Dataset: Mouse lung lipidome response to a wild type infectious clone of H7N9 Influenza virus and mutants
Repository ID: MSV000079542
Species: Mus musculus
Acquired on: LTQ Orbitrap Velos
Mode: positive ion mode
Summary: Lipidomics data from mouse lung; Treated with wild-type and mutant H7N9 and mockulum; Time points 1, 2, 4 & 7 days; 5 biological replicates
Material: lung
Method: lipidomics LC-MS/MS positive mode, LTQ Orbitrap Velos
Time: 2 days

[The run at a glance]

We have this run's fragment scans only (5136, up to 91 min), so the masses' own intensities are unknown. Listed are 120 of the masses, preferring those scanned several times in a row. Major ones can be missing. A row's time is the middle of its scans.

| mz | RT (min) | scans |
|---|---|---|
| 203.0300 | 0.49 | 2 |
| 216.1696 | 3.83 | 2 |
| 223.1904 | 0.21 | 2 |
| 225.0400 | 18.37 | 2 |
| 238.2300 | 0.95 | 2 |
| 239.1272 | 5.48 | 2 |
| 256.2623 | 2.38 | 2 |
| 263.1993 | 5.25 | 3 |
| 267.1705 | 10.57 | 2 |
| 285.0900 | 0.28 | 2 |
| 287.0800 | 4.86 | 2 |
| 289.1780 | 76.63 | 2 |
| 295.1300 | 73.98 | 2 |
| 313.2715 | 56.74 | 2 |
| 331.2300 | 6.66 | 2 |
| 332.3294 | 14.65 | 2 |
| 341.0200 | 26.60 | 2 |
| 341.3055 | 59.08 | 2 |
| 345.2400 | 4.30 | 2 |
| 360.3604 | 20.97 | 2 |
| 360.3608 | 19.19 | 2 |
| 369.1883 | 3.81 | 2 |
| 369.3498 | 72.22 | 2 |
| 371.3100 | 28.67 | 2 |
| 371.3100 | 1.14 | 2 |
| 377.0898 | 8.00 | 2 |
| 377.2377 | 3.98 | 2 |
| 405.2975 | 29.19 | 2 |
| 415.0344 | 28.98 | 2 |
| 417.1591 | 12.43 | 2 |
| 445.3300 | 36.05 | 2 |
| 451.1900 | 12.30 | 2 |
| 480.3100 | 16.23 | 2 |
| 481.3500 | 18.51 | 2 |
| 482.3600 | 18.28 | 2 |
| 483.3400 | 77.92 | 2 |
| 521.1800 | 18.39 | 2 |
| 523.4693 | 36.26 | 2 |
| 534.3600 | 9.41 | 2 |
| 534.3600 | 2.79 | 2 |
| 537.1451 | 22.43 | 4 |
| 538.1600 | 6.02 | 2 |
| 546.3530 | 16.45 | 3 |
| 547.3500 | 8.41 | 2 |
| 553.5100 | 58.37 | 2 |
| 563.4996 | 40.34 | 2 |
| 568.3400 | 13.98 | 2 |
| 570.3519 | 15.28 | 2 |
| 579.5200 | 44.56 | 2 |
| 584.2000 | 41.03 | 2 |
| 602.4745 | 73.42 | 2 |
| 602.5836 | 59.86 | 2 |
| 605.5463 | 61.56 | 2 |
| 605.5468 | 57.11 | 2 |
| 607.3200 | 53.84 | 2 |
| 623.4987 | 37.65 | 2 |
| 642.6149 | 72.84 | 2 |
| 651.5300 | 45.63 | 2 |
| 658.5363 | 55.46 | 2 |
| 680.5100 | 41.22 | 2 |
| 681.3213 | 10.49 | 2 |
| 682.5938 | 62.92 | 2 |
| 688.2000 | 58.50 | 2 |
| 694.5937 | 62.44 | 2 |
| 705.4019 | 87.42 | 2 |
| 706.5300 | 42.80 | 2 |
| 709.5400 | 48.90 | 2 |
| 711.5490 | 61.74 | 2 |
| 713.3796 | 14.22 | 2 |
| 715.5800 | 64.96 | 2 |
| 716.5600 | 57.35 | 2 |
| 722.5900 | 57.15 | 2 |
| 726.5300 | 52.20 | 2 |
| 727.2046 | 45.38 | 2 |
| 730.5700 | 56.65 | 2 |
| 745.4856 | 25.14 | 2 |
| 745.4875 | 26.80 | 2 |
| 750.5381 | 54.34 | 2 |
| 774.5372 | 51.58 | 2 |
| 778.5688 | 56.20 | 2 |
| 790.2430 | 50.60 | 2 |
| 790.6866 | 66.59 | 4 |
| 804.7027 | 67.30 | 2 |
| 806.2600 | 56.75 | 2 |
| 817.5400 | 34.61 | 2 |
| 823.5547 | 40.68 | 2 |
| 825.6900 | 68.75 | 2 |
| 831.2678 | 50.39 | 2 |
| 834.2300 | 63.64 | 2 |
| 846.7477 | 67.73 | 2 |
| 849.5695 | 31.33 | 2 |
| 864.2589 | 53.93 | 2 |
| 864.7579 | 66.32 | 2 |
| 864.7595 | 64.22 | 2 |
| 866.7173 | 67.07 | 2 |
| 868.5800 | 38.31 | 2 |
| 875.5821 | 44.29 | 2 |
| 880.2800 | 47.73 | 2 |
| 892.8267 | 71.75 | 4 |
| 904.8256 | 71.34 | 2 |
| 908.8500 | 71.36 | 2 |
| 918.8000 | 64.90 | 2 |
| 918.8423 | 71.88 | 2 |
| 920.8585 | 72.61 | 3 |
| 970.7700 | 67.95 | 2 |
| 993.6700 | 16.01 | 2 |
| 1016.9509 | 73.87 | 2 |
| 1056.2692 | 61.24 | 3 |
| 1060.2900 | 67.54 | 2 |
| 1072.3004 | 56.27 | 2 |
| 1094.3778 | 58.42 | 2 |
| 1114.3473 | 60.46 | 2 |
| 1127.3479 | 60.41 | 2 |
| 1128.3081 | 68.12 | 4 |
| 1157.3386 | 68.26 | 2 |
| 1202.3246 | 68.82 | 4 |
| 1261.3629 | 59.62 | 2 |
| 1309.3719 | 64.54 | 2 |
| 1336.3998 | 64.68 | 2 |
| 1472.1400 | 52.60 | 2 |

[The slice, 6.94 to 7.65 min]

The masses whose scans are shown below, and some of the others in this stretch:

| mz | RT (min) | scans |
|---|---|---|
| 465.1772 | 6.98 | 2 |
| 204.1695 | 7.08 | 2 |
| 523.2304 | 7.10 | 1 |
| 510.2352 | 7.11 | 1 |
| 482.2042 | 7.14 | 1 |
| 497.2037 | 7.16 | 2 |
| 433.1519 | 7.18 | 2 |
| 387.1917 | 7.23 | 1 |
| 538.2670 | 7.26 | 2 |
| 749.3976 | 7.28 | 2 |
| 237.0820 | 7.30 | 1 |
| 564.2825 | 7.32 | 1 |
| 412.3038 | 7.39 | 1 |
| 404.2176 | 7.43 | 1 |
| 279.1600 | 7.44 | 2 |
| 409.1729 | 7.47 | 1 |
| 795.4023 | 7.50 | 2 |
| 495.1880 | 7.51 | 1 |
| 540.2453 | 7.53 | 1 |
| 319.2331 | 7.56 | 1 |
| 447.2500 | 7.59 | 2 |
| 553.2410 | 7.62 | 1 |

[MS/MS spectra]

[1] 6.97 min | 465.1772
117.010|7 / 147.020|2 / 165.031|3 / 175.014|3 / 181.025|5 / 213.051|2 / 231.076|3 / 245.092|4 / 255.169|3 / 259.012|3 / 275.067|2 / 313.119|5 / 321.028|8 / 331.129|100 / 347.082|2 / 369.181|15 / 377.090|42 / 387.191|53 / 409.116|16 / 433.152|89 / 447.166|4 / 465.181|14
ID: Losses from the precursor: CH4O to 433.152, C4H8 to 409.116. Formula: undetermined. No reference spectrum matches.

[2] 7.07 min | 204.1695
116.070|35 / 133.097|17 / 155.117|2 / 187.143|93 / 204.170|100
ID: Composition C9H22N3O2+; not identified further.
Peak assignments: 116.070 C5H10NO2+ (C4H12N2 lost); 133.097 C5H13N2O2+ (C4H9N lost); 187.143 C9H19N2O2+ (NH3 lost); 204.170 C9H22N3O2+ (precursor)
Structure candidates for C9H21N3O2 [M+H]+, most likely first: methyl N-[3-(4-aminobutylamino)propyl]carbamate, COC(=O)NCCCNCCCCN, p=10%; NCCCNCCCCNC(=O)CO (in silico), p=3%; methyl N-[4-(3-aminopropylamino)butyl]carbamate, COC(=O)NCCCCNCCCN (in silico), p=3%; none of these, p=84%

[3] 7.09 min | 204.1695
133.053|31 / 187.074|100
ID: Composition C9H22N3O2+; not identified further. A better scan would help confirm this. Some main peaks are unassigned, so the spectrum may be mixed.

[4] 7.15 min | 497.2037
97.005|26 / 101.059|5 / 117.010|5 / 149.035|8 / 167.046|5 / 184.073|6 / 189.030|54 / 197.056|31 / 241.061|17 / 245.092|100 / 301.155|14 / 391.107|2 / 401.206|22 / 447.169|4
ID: Best ion formula, uncertain: C21H39O9P2+.
Peak assignments: 97.005 CH6O3P+; 101.059 C5H9O2+; 149.035 C5H10O3P+; 167.046 C5H12O4P+; 189.030 C7H10O4P+; 197.056 C6H14O5P+; 241.061 C11H14O4P+; 245.092 C11H18O4P+; 301.155 C15H26O4P+; 401.206 C20H34O6P+ (CH5O3P lost)

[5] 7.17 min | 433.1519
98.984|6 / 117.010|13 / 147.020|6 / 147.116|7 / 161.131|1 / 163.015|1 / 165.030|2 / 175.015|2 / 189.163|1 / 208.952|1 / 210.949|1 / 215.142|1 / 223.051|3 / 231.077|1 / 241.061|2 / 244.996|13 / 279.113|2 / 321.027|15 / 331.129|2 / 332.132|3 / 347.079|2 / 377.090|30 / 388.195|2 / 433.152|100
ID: Best ion formula, uncertain: C19H31O7P2+.
Peak assignments: 98.984 H4O4P+; 147.020 C5H8O3P+; 147.116 C11H15+; 165.030 C5H10O4P+; 175.015 C6H8O4P+; 215.142 C15H19O+; 223.051 C11H12O3P+; 241.061 C11H14O4P+; 244.996 C5H11O7P2+; 279.113 C15H20O3P+; 321.027 C11H15O7P2+; 347.079 C14H21O6P2+ (C5H10O lost); 377.090 C15H23O7P2+ (C4H8 lost); 433.152 C19H31O7P2+ (precursor)
Structure candidates for C19H30O7P2 [M+H]+, most likely first: CC(C)(C)c1ccc(OP2(=O)OCC3(COP(=O)(O)C3)CO2)c(C(C)(C)C)c1 (in silico), p=16%; none of these, p=84%

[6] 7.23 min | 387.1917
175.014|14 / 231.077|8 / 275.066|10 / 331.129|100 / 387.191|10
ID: Ranked ion formulas (unconfirmed): C19H32O6P+ 0.08. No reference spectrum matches.

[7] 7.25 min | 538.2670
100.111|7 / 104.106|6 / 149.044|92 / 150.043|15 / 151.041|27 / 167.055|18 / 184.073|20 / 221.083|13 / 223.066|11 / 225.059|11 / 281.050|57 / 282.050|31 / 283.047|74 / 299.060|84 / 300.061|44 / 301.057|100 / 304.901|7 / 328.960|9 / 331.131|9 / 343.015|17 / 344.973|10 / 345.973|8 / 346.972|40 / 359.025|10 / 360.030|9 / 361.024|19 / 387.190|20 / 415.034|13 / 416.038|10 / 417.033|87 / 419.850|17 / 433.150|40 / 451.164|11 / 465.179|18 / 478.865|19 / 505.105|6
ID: Small ions: 149.044 C5H9O5+, 104.106 C5H14NO+, 100.111 C6H14N+. Formula: undetermined. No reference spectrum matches.

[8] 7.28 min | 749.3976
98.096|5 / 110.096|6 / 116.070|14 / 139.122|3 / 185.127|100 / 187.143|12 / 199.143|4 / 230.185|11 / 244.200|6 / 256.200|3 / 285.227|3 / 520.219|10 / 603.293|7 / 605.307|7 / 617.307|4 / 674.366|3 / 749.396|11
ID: Small ions: 116.070 C5H10NO2+, 110.096 C7H12N+. Formula: undetermined. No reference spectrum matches.

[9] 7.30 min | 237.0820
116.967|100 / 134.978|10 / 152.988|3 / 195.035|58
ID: Likely inorganic or metal-containing ion.

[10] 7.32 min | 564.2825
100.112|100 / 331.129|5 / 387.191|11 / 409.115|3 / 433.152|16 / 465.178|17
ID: Small ions: 100.112 C6H14N+. Ranked ion formulas (unconfirmed): C35H38N3O4+ 0.30. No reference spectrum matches.

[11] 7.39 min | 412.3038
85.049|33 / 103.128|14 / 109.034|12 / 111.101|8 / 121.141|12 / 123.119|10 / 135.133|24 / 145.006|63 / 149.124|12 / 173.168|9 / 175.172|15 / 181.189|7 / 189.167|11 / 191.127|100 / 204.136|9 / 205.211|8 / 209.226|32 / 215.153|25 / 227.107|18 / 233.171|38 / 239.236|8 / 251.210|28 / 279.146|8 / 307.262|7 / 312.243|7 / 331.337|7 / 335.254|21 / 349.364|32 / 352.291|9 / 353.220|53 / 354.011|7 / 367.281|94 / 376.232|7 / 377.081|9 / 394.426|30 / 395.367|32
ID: Best ion formula, uncertain: C23H42NO5+. A better scan would help confirm this.

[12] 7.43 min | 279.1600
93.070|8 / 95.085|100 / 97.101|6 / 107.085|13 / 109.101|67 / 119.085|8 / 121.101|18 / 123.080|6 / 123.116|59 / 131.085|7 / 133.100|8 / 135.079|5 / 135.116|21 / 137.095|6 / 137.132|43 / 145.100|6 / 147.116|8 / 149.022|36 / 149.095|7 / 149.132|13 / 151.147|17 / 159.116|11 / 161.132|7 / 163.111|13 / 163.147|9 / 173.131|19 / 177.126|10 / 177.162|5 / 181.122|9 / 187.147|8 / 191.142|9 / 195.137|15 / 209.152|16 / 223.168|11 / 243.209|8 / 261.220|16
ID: Small ions: 173.131 C13H17+, 163.147 C12H19+, 161.132 C12H17+, 159.116 C12H15+, 151.147 C11H19+, 149.132 C11H17+, 147.116 C11H15+, 145.100 C11H13+, 137.132 C10H17+, 137.095 C9H13O+, 135.116 C10H15+, 133.100 C10H13+, 131.085 C10H11+, 123.116 C9H15+, 123.080 C8H11O+, 121.101 C9H13+, 119.085 C9H11+, 109.101 C8H13+, 107.085 C8H11+, 97.101 C7H13+, 95.085 C7H11+, 93.070 C7H9+. Ranked ion formulas (unconfirmed): C13H27O4S+ 0.44. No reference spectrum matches.

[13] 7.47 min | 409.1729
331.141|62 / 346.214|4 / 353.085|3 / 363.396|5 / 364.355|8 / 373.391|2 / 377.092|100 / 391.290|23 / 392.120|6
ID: Best ion formula, uncertain: C23H25N2O5+. A better scan would help confirm this. Some main peaks are unassigned, so the spectrum may be mixed.

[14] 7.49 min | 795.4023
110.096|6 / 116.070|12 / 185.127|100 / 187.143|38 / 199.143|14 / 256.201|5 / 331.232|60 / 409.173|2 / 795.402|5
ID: Small ions: 116.070 C5H10NO2+, 110.096 C7H12N+. Formula: undetermined. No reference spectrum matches.

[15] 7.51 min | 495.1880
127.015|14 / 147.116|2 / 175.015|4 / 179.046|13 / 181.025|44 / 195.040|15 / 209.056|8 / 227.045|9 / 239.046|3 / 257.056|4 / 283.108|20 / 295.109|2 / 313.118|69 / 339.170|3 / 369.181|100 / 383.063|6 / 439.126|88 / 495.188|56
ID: Losses from the precursor: C4H8 to 439.126. Ranked ion formulas (unconfirmed): C21H37O9P2+ 0.67. Top candidate: [M+H]+ of C21H36O9P2. If C21H37O9P2+: fragment formulas: 439.126 C17H29O9P2+, 383.063 C13H21O9P2+, 369.181 C19H30O5P+, 313.118 C15H22O5P+, 283.108 C14H20O4P+, 257.056 C11H14O5P+, 227.045 C10H12O4P+, 209.056 C7H14O5P+, 195.040 C6H12O5P+, 181.025 C5H10O5P+, 179.046 C6H12O4P+, 127.015 C2H8O4P+. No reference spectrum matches.

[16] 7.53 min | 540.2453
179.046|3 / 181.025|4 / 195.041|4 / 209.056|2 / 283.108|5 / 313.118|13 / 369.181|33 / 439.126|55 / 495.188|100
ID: Losses from the precursor: C2H7N to 495.188. Ranked ion formulas (unconfirmed): C23H44NO9P2+ 0.44; C28H40NNaO6P+ 0.16. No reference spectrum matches.

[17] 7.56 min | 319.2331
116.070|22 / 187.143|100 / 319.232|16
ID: Likely formula C14H30N4O4 ([M+H]+, ion C14H31N4O4+).
Peak assignments: 116.070 C5H10NO2+; 187.143 C9H19N2O2+; 319.232 C14H31N4O4+ (precursor)
Structure candidates for C14H30N4O4 [M+H]+, most likely first: COC(=O)NCCCNCCCCNCCCNC(=O)OC (in silico), p=20%; none of these, p=80%

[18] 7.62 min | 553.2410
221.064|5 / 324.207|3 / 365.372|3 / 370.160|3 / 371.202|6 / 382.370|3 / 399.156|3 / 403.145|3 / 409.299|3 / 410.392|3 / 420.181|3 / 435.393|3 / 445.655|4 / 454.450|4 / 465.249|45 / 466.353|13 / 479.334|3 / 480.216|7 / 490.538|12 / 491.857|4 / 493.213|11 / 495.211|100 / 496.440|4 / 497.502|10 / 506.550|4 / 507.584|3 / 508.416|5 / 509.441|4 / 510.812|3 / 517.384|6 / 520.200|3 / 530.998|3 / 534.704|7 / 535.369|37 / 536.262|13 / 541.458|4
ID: Best ion formula, uncertain: C30H32F3N4O3+. A better scan would help confirm this.

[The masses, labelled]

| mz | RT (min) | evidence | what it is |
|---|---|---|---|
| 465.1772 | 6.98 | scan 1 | no label |
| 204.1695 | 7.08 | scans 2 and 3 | C9H22N3O2+ |
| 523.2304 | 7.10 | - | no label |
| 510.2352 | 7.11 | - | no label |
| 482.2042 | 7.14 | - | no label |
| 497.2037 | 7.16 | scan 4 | tentatively C21H39O9P2+ |
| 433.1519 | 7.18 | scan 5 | tentatively C19H31O7P2+ |
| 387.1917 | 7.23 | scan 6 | no label |
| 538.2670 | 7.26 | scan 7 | no label |
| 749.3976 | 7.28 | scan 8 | no label |
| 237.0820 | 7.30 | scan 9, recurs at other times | probably an inorganic or metal-containing ion (perhaps background, or a peak's tail) |
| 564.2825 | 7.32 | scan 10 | no label |
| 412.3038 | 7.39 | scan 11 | tentatively C23H42NO5+ |
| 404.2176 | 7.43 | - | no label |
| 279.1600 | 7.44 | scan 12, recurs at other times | no label (perhaps background, or a peak's tail) |
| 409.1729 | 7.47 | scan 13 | tentatively C23H25N2O5+ (the spectrum may be mixed) |
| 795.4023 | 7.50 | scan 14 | no label |
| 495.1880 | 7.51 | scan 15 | no label |
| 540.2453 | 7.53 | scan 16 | no label |
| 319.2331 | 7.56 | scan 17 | probably C14H30N4O4 [M+H]+ |
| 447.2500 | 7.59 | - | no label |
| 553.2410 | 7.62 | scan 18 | tentatively C30H32F3N4O3+ |